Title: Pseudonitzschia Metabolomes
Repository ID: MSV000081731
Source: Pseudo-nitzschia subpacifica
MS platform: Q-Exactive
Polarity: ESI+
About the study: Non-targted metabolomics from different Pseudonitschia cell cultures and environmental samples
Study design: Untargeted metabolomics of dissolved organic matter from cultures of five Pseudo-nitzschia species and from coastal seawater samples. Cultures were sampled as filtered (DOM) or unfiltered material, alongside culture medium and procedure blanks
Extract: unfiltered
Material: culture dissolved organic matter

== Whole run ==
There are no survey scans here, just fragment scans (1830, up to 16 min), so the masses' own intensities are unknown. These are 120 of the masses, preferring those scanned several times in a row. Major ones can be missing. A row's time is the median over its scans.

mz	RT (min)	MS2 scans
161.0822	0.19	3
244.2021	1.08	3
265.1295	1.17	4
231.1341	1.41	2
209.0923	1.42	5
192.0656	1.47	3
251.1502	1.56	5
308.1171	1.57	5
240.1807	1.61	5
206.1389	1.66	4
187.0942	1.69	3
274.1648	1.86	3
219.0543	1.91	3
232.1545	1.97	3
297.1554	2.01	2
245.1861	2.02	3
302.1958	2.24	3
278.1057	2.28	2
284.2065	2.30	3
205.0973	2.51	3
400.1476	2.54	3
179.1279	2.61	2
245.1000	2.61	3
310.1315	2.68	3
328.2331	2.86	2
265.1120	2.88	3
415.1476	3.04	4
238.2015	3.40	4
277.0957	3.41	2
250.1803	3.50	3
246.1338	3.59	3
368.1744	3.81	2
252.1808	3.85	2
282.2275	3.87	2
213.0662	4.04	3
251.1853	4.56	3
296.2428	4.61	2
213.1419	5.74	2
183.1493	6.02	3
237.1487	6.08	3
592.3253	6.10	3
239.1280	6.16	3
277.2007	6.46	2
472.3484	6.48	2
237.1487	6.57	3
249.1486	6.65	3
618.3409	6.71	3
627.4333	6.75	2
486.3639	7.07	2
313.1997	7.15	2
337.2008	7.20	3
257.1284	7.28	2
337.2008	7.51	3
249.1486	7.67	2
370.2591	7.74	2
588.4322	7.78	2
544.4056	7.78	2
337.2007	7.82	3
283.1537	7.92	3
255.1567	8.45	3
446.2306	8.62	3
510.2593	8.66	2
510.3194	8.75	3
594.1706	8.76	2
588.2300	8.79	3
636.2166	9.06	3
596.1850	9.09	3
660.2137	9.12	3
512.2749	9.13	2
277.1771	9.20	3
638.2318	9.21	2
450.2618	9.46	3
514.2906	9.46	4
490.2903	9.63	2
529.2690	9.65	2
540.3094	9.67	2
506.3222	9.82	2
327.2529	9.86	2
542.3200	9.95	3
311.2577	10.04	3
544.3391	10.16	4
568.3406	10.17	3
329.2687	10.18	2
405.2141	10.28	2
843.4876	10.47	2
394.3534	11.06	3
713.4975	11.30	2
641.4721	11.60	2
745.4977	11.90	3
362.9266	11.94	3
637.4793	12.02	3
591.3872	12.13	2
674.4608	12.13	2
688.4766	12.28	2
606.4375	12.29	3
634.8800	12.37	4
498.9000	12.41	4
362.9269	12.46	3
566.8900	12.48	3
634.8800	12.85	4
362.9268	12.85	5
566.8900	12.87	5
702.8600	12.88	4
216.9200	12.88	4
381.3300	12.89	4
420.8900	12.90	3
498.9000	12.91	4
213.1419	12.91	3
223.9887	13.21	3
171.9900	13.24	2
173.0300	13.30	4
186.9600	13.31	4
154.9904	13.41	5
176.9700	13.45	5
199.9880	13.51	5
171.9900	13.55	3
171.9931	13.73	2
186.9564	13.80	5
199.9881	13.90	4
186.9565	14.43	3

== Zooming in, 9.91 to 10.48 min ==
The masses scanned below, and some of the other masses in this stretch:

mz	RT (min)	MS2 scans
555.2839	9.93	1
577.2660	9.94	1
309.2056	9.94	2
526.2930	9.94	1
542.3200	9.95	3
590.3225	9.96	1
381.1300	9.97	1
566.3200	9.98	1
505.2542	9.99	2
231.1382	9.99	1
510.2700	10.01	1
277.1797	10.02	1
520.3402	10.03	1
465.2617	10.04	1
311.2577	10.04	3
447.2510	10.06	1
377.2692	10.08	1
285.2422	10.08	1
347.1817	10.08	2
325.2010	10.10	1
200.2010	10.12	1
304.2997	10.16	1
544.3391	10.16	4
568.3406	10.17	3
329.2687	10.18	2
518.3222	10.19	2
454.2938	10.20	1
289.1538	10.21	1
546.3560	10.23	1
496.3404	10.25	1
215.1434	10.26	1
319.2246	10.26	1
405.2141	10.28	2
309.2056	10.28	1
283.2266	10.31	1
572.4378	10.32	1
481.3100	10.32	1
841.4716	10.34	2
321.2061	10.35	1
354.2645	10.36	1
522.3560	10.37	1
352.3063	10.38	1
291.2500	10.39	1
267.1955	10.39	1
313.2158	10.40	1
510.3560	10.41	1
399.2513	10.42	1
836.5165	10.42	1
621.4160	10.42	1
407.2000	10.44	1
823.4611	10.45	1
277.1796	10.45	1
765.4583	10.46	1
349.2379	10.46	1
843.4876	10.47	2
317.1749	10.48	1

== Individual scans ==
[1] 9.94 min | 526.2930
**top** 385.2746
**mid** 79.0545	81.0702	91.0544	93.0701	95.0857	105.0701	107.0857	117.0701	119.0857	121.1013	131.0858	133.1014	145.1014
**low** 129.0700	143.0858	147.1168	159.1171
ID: lysophosphatidylethanolamine; LPE 22:6; C27H44NO7P; [M+H]+.
Peak formulas, by exact mass: 79.0545 = C6H7+ | 81.0702 = C6H9+ | 91.0544 = C7H7+ | 93.0701 = C7H9+ | 95.0857 = C7H11+ | 105.0701 = C8H9+ | 107.0857 = C8H11+ | 117.0701 = C9H9+ | 119.0857 = C9H11+ | 121.1013 = C9H13+ | 129.0700 = C10H9+ | 131.0858 = C10H11+ | 133.1014 = C10H13+ | 143.0858 = C11H11+ | 145.1014 = C11H13+ | 385.2746 = C25H37O3+

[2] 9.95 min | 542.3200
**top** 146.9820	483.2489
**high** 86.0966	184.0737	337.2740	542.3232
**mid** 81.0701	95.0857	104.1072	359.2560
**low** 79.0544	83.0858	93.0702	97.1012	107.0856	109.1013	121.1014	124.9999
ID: Ion C26H50NNaO7P+, likely [M+Na]+ of C26H50NO7P; structure open. Class: Glycerophospholipids.
Peak formulas, by exact mass: 81.0701 = C6H9+ | 86.0966 = C5H12N+ | 95.0857 = C7H11+ | 104.1072 = C5H14NO+ | 109.1013 = C8H13+ | 146.9820 = C2H5NaO4P+ | 337.2740 = C21H37O3+ | 359.2560 = C21H36NaO3+ | 483.2489 = C23H41NaO7P+ | 542.3232 = C26H50NNaO7P+ precursor

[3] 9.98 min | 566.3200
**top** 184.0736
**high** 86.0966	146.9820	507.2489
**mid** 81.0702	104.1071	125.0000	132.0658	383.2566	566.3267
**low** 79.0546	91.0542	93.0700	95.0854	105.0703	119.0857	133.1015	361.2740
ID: The ion is C28H50NNaO7P+.
Peak formulas, by exact mass: 81.0702 = C6H9+ | 86.0966 = C5H12N+ | 93.0700 = C7H9+ | 95.0854 = C7H11+ | 104.1071 = C5H14NO+ | 119.0857 = C9H11+ | 132.0658 = C5H10NO3+ | 146.9820 = C2H5NaO4P+ | 507.2489 = C25H41NaO7P+ | 566.3267 = C28H50NNaO7P+ precursor

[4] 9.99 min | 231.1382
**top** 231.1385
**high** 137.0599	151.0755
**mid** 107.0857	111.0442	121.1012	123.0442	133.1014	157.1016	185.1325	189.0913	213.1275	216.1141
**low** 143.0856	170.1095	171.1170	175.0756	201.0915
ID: The ion is C15H19O2+. Possibly formed in the source.
Peak formulas, by exact mass: 107.0857 = C8H11+ | 111.0442 = C6H7O2+ | 121.1012 = C9H13+ | 123.0442 = C7H7O2+ | 133.1014 = C10H13+ | 137.0599 = C8H9O2+ | 143.0856 = C11H11+ | 151.0755 = C9H11O2+ | 157.1016 = C12H13+ | 171.1170 = C13H15+ | 175.0756 = C11H11O2+ | 185.1325 = C14H17+ | 189.0913 = C12H13O2+ | 201.0915 = C13H13O2+ | 213.1275 = C15H17O+ | 216.1141 = C14H16O2+• | 231.1385 = C15H19O2+ precursor

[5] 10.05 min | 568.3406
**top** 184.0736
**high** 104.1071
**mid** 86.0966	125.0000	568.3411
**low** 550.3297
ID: Lipid: LPC 22:6 (C30H50NO7P, [M+H]+).
Peak formulas, by exact mass: 86.0966 = C5H12N+ | 104.1071 = C5H14NO+ | 125.0000 = C2H6O4P+ | 184.0736 = C5H15NO4P+ | 568.3411 = C30H51NO7P+ precursor

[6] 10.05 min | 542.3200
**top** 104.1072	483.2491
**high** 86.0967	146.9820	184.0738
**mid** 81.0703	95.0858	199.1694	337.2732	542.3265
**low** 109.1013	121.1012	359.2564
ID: Ion C26H50NNaO7P+, likely [M+Na]+ of C26H50NO7P; structure open. Class: Glycerophospholipids.
Peak formulas, by exact mass: 81.0703 = C6H9+ | 86.0967 = C5H12N+ | 95.0858 = C7H11+ | 104.1072 = C5H14NO+ | 146.9820 = C2H5NaO4P+ | 199.1694 = C12H23O2+ | 337.2732 = C21H37O3+ | 483.2491 = C23H41NaO7P+ | 542.3265 = C26H50NNaO7P+ precursor

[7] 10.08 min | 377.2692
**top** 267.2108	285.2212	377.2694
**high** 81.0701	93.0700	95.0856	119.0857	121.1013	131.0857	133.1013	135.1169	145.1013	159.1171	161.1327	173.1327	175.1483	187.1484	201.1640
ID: The ion is C23H37O4+.
Peak formulas, by exact mass: 81.0701 = C6H9+ | 93.0700 = C7H9+ | 95.0856 = C7H11+ | 119.0857 = C9H11+ | 121.1013 = C9H13+ | 131.0857 = C10H11+ | 133.1013 = C10H13+ | 135.1169 = C10H15+ | 145.1013 = C11H13+ | 159.1171 = C12H15+ | 161.1327 = C12H17+ | 173.1327 = C13H17+ | 175.1483 = C13H19+ | 187.1484 = C14H19+ | 201.1640 = C15H21+ | 267.2108 = C20H27+ | 285.2212 = C20H29O+ | 377.2694 = C23H37O4+ precursor

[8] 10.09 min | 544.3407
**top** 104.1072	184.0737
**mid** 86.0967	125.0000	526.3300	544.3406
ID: Level 3: LPC 20:4 | C28H50NO7P | [M+H]+.
Peak formulas, by exact mass: 86.0967 = C5H12N+ | 104.1072 = C5H14NO+ | 125.0000 = C2H6O4P+ | 184.0737 = C5H15NO4P+ | 526.3300 = C28H49NO6P+ | 544.3406 = C28H51NO7P+ precursor

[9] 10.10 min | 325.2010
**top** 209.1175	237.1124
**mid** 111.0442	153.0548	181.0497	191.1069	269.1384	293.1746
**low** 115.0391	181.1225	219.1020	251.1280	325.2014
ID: Best ion formula, uncertain: C18H29O5+.
Peak formulas, by exact mass: 111.0442 = C6H7O2+ | 153.0548 = C8H9O3+ | 181.0497 = C9H9O4+ | 191.1069 = C12H15O2+ | 209.1175 = C12H17O3+ | 237.1124 = C13H17O4+ | 269.1384 = C14H21O5+ | 293.1746 = C17H25O4+ | 325.2014 = C18H29O5+ precursor

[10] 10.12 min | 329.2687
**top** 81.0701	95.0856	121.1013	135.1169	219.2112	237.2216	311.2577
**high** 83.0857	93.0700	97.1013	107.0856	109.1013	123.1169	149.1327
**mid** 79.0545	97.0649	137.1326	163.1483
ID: The ion is C19H37O4+.
Peak formulas, by exact mass: 79.0545 = C6H7+ | 81.0701 = C6H9+ | 83.0857 = C6H11+ | 93.0700 = C7H9+ | 95.0856 = C7H11+ | 97.0649 = C6H9O+ | 97.1013 = C7H13+ | 107.0856 = C8H11+ | 109.1013 = C8H13+ | 121.1013 = C9H13+ | 123.1169 = C9H15+ | 135.1169 = C10H15+ | 137.1326 = C10H17+ | 149.1327 = C11H17+ | 163.1483 = C12H19+ | 219.2112 = C16H27+ | 237.2216 = C16H29O+ | 311.2577 = C19H35O3+

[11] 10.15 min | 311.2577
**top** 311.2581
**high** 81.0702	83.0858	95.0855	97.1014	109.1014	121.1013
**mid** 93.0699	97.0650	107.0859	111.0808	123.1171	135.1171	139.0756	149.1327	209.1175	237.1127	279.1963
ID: The ion is C19H35O3+.
Peak formulas, by exact mass: 81.0702 = C6H9+ | 83.0858 = C6H11+ | 93.0699 = C7H9+ | 95.0855 = C7H11+ | 97.0650 = C6H9O+ | 97.1014 = C7H13+ | 107.0859 = C8H11+ | 109.1014 = C8H13+ | 111.0808 = C7H11O+ | 121.1013 = C9H13+ | 123.1171 = C9H15+ | 135.1171 = C10H15+ | 139.0756 = C8H11O2+ | 149.1327 = C11H17+ | 311.2581 = C19H35O3+ precursor

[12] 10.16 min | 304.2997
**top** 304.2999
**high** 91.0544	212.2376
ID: The ion is C21H38N+.
Peak formulas, by exact mass: 91.0544 = C7H7+ | 212.2376 = C14H30N+ | 304.2999 = C21H38N+ precursor

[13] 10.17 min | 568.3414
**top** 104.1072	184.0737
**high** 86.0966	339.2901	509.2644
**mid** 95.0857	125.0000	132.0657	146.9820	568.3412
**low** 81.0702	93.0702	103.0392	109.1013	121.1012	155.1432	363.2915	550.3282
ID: Likely the lipid LPC 22:6 (C30H50NO7P, [M+H]+).
Peak formulas, by exact mass: 81.0702 = C6H9+ | 86.0966 = C5H12N+ | 95.0857 = C7H11+ | 103.0392 = C4H7O3+ | 104.1072 = C5H14NO+ | 125.0000 = C2H6O4P+ | 132.0657 = C5H10NO3+ | 184.0737 = C5H15NO4P+ | 339.2901 = C21H39O3+ | 550.3282 = C30H49NO6P+ | 568.3412 = C30H51NO7P+ precursor

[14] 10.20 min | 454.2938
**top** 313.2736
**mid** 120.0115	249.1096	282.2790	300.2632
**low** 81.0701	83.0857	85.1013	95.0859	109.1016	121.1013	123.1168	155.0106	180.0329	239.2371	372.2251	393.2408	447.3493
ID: LPE 16:0, C21H44NO7P, [M+H]+; lysophosphatidylethanolamine by its class-specific fragments.
Peak formulas, by exact mass: 109.1016 = C8H13+ | 282.2790 = C18H36NO+ | 313.2736 = C19H37O3+

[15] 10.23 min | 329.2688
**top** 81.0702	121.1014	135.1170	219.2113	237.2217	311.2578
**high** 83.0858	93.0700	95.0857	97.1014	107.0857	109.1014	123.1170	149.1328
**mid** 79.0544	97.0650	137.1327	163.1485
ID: The ion is C19H37O4+.
Peak formulas, by exact mass: 79.0544 = C6H7+ | 81.0702 = C6H9+ | 83.0858 = C6H11+ | 93.0700 = C7H9+ | 95.0857 = C7H11+ | 97.0650 = C6H9O+ | 97.1014 = C7H13+ | 107.0857 = C8H11+ | 109.1014 = C8H13+ | 121.1014 = C9H13+ | 123.1170 = C9H15+ | 135.1170 = C10H15+ | 137.1327 = C10H17+ | 149.1328 = C11H17+ | 163.1485 = C12H19+ | 219.2113 = C16H27+ | 237.2217 = C16H29O+ | 311.2578 = C19H35O3+

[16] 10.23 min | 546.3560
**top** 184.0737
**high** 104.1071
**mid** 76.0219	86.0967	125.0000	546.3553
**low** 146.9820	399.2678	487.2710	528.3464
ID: Likely the lipid LPC 20:3 (C28H52NO7P, [M+H]+).
Peak formulas, by exact mass: 86.0967 = C5H12N+ | 104.1071 = C5H14NO+ | 125.0000 = C2H6O4P+ | 184.0737 = C5H15NO4P+ | 546.3553 = C28H53NO7P+ precursor

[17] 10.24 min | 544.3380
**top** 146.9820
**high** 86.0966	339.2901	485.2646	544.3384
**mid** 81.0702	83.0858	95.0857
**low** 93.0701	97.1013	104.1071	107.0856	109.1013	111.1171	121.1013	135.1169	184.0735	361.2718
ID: Likely the lipid LPC 18:1 (C26H52NO7P, [M+Na]+).
Peak formulas, by exact mass: 81.0702 = C6H9+ | 83.0858 = C6H11+ | 86.0966 = C5H12N+ | 95.0857 = C7H11+ | 97.1013 = C7H13+ | 109.1013 = C8H13+ | 121.1013 = C9H13+ | 146.9820 = C2H5NaO4P+ | 339.2901 = C21H39O3+ | 485.2646 = C23H43NaO7P+ | 544.3384 = C26H52NNaO7P+ precursor

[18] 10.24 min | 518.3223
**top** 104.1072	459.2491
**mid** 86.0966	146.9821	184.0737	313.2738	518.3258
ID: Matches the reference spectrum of LPC 16:0: C24H50NO7P, ion [M+Na]+.
Peak formulas, by exact mass: 86.0966 = C5H12N+ | 104.1072 = C5H14NO+ | 146.9821 = C2H5NaO4P+ | 313.2738 = C19H37O3+ | 459.2491 = C21H41NaO7P+ | 518.3258 = C24H50NNaO7P+ precursor

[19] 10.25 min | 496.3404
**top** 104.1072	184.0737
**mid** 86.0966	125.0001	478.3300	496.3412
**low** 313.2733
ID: Appears at about the same time as scan 18, and together they fit one molecule, C24H50NO7P, as [M+Na]+ there and [M+H]+ here. Level 3: LPC 16:0 | C24H50NO7P | [M+H]+.
Peak formulas, by exact mass: 86.0966 = C5H12N+ | 104.1072 = C5H14NO+ | 125.0001 = C2H6O4P+ | 184.0737 = C5H15NO4P+ | 478.3300 = C24H49NO6P+ | 496.3412 = C24H51NO7P+ precursor

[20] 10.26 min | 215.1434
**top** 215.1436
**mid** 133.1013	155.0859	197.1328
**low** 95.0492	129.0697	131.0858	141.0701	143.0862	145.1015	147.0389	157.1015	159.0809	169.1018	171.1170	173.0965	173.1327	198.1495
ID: The ion is C15H19O+.
Peak formulas, by exact mass: 95.0492 = C6H7O+ | 129.0697 = C10H9+ | 131.0858 = C10H11+ | 133.1013 = C10H13+ | 141.0701 = C11H9+ | 143.0862 = C11H11+ | 145.1015 = C11H13+ | 155.0859 = C12H11+ | 157.1015 = C12H13+ | 159.0809 = C11H11O+ | 169.1018 = C13H13+ | 171.1170 = C13H15+ | 173.0965 = C12H13O+ | 173.1327 = C13H17+ | 197.1328 = C15H17+ | 215.1436 = C15H19O+ precursor

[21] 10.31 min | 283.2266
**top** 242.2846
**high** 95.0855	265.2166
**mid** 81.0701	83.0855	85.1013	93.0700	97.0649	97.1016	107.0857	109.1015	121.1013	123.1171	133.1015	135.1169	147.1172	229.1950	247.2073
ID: The ion is C17H31O3+.
Peak formulas, by exact mass: 81.0701 = C6H9+ | 83.0855 = C6H11+ | 85.1013 = C6H13+ | 93.0700 = C7H9+ | 95.0855 = C7H11+ | 97.0649 = C6H9O+ | 97.1016 = C7H13+ | 107.0857 = C8H11+ | 109.1015 = C8H13+ | 121.1013 = C9H13+ | 123.1171 = C9H15+ | 133.1015 = C10H13+ | 135.1169 = C10H15+ | 147.1172 = C11H15+ | 229.1950 = C17H25+ | 265.2166 = C17H29O2+

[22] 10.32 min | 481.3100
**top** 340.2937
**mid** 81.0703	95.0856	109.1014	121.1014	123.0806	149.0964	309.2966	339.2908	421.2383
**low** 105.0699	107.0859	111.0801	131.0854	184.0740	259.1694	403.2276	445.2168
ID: Small ions: 149.0964 C10H13O+, 123.0806 C8H11O+, 121.1014 C9H13+, 109.1014 C8H13+, 95.0856 C7H11+, 81.0703 C6H9+.

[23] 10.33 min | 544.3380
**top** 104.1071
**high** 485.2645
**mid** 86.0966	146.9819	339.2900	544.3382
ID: LPC 18:1, C26H52NO7P, [M+Na]+ (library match).
Peak formulas, by exact mass: 86.0966 = C5H12N+ | 104.1071 = C5H14NO+ | 146.9819 = C2H5NaO4P+ | 339.2900 = C21H39O3+ | 485.2645 = C23H43NaO7P+ | 544.3382 = C26H52NNaO7P+ precursor

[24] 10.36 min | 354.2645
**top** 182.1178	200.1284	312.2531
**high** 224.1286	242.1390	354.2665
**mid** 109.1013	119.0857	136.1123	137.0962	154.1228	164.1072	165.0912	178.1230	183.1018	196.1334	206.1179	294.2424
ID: The ion is C20H36NO4+.
Peak formulas, by exact mass: 109.1013 = C8H13+ | 119.0857 = C9H11+ | 136.1123 = C9H14N+ | 137.0962 = C9H13O+ | 154.1228 = C9H16NO+ | 164.1072 = C10H14NO+ | 165.0912 = C10H13O2+ | 178.1230 = C11H16NO+ | 182.1178 = C10H16NO2+ | 183.1018 = C10H15O3+ | 196.1334 = C11H18NO2+ | 200.1284 = C10H18NO3+ | 224.1286 = C12H18NO3+ | 242.1390 = C12H20NO4+ | 294.2424 = C18H32NO2+ | 312.2531 = C18H34NO3+ | 354.2665 = C20H36NO4+ precursor

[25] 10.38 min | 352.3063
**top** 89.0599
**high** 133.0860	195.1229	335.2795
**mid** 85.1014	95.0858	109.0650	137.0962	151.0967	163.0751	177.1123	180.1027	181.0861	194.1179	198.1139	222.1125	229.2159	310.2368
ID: Ion C18H42NO5+, likely [M+NH4]+ of C18H38O5; structure open.
Structure candidates for C18H38O5 [M+NH4]+, most likely first: 2-[2-[2-(2-decoxyethoxy)ethoxy]ethoxy]ethanol, CCCCCCCCCCOCCOCCOCCOCCO, p=0.37 | 2-[2-[2-[2-(8-methylnonoxy)ethoxy]ethoxy]ethoxy]ethanol, CC(C)CCCCCCCOCCOCCOCCOCCO, p=0.05 | none of these, p=0.58
Peak formulas, by exact mass: 85.1014 = C6H13+ | 95.0858 = C7H11+ | 109.0650 = C7H9O+ | 137.0962 = C9H13O+ | 151.0967 = C6H15O4+ | 195.1229 = C8H19O5+ | 335.2795 = C18H39O5+

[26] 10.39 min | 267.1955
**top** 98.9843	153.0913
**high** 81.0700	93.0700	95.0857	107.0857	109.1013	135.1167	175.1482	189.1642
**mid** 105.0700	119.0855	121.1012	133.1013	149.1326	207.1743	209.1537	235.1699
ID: The ion is C16H27O3+.
Peak formulas, by exact mass: 81.0700 = C6H9+ | 93.0700 = C7H9+ | 95.0857 = C7H11+ | 105.0700 = C8H9+ | 107.0857 = C8H11+ | 109.1013 = C8H13+ | 119.0855 = C9H11+ | 121.1012 = C9H13+ | 133.1013 = C10H13+ | 135.1167 = C10H15+ | 149.1326 = C11H17+ | 153.0913 = C9H13O2+ | 175.1482 = C13H19+ | 189.1642 = C14H21+ | 207.1743 = C14H23O+ | 209.1537 = C13H21O2+ | 235.1699 = C15H23O2+

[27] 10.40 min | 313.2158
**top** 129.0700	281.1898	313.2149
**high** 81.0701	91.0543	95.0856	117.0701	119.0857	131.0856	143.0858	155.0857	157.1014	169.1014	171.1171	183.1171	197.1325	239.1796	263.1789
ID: The ion is C21H29O2+.
Peak formulas, by exact mass: 81.0701 = C6H9+ | 91.0543 = C7H7+ | 95.0856 = C7H11+ | 117.0701 = C9H9+ | 119.0857 = C9H11+ | 129.0700 = C10H9+ | 131.0856 = C10H11+ | 143.0858 = C11H11+ | 155.0857 = C12H11+ | 157.1014 = C12H13+ | 169.1014 = C13H13+ | 171.1171 = C13H15+ | 183.1171 = C14H15+ | 197.1325 = C15H17+ | 239.1796 = C18H23+ | 263.1789 = C20H23+ | 281.1898 = C20H25O+ | 313.2149 = C21H29O2+ precursor

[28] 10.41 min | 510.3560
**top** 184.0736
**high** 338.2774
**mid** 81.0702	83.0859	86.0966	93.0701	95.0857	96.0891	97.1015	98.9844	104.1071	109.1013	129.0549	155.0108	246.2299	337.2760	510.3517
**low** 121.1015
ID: Lipid: LPC 17:0 (C25H52NO7P, [M+H]+).
Peak formulas, by exact mass: 81.0702 = C6H9+ | 83.0859 = C6H11+ | 86.0966 = C5H12N+ | 93.0701 = C7H9+ | 95.0857 = C7H11+ | 97.1015 = C7H13+ | 98.9844 = H4O4P+ | 104.1071 = C5H14NO+ | 109.1013 = C8H13+ | 121.1015 = C9H13+ | 129.0549 = C6H9O3+ | 155.0108 = C3H8O5P+ | 184.0736 = C5H15NO4P+ | 510.3517 = C25H53NO7P+ precursor

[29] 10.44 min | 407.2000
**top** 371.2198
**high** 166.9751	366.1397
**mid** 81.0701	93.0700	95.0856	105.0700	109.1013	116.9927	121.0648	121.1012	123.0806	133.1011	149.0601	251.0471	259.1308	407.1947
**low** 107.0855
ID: Small ions: 133.1011 C10H13+, 123.0806 C8H11O+, 121.1012 C9H13+, 121.0648 C8H9O+, 109.1013 C8H13+, 105.0700 C8H9+, 95.0856 C7H11+, 93.0700 C7H9+, 81.0701 C6H9+.

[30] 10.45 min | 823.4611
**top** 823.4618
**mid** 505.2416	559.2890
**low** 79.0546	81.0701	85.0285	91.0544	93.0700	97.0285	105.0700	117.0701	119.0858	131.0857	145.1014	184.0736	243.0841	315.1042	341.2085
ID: Small ions: 145.1014 C11H13+, 131.0857 C10H11+, 119.0858 C9H11+, 117.0701 C9H9+, 105.0700 C8H9+, 97.0285 C5H5O2+, 93.0700 C7H9+, 91.0544 C7H7+, 85.0285 C4H5O2+, 81.0701 C6H9+, 79.0546 C6H7+. Commonly read as 91.0544 (benzyl or tropylium), though other structures fit.

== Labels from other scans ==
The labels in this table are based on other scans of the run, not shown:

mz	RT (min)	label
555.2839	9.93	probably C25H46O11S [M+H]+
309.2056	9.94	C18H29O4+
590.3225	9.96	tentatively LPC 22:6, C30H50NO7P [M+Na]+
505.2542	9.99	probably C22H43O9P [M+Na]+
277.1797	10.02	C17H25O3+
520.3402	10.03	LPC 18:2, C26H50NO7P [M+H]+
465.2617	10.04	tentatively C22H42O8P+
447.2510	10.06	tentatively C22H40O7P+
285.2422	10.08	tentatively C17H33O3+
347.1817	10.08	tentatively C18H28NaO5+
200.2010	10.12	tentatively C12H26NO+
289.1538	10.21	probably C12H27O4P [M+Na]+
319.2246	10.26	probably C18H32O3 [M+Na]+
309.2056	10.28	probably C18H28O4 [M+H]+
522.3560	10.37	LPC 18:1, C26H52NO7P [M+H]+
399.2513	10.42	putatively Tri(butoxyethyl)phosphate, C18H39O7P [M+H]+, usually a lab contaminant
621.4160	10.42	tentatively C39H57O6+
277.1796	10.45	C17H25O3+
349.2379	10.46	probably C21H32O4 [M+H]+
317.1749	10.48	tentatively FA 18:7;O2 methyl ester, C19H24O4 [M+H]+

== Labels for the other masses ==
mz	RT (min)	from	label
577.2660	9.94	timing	probably [M+Na]+ of the molecule that gives 555.2839 (C25H46O11S)
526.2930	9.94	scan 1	LPE 22:6, C27H44NO7P [M+H]+
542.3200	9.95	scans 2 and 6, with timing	probably [M+Na]+ of the molecule that gives 520.3402 (LPC 18:2)
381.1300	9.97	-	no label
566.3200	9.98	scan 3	C28H50NNaO7P+
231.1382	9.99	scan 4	C15H19O2+
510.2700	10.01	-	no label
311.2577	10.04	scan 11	C19H35O3+
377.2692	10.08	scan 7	C23H37O4+
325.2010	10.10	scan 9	tentatively C18H29O5+
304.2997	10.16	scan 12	C21H38N+
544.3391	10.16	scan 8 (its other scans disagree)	LPC 20:4, C28H50NO7P [M+H]+
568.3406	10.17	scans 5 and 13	LPC 22:6, C30H50NO7P [M+H]+
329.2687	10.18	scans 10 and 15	C19H37O4+
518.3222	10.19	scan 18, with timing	probably [M+Na]+ of the molecule that gives 496.3404 (LPC 16:0)
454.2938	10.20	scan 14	LPE 16:0, C21H44NO7P [M+H]+
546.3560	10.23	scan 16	likely LPC 20:3, C28H52NO7P [M+H]+
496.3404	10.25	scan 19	LPC 16:0, C24H50NO7P [M+H]+
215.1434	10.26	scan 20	C15H19O+
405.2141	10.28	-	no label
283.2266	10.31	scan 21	C17H31O3+
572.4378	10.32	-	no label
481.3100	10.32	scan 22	no label
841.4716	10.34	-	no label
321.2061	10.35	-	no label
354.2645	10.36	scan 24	C20H36NO4+
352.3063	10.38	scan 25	probably C18H38O5 [M+NH4]+
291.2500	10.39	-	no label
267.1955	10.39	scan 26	C16H27O3+
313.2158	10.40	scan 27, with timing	probably [M+H-2H2O]+ of the molecule that gives 349.2379 (C21H32O4)
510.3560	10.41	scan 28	LPC 17:0, C25H52NO7P [M+H]+
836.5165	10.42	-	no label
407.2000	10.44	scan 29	no label
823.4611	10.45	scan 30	no label
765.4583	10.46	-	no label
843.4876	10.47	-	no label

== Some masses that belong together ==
- At 9.93 min, 2 masses probably come from one molecule, C25H46O11S: 555.2839 [M+H]+ and 577.2660 [M+Na]+.
- At 10.03 min, 2 masses probably come from one molecule, LPC 18:2 (C26H50NO7P): 520.3402 [M+H]+ and 542.3200 [M+Na]+.
- At 10.25 min, 2 masses probably come from one molecule, LPC 16:0 (C24H50NO7P): 496.3404 [M+H]+ and 518.3222 [M+Na]+.
- At 10.46 min, 2 masses probably come from one molecule, C21H32O4: 349.2379 [M+H]+ and 313.2158 [M+H-2H2O]+.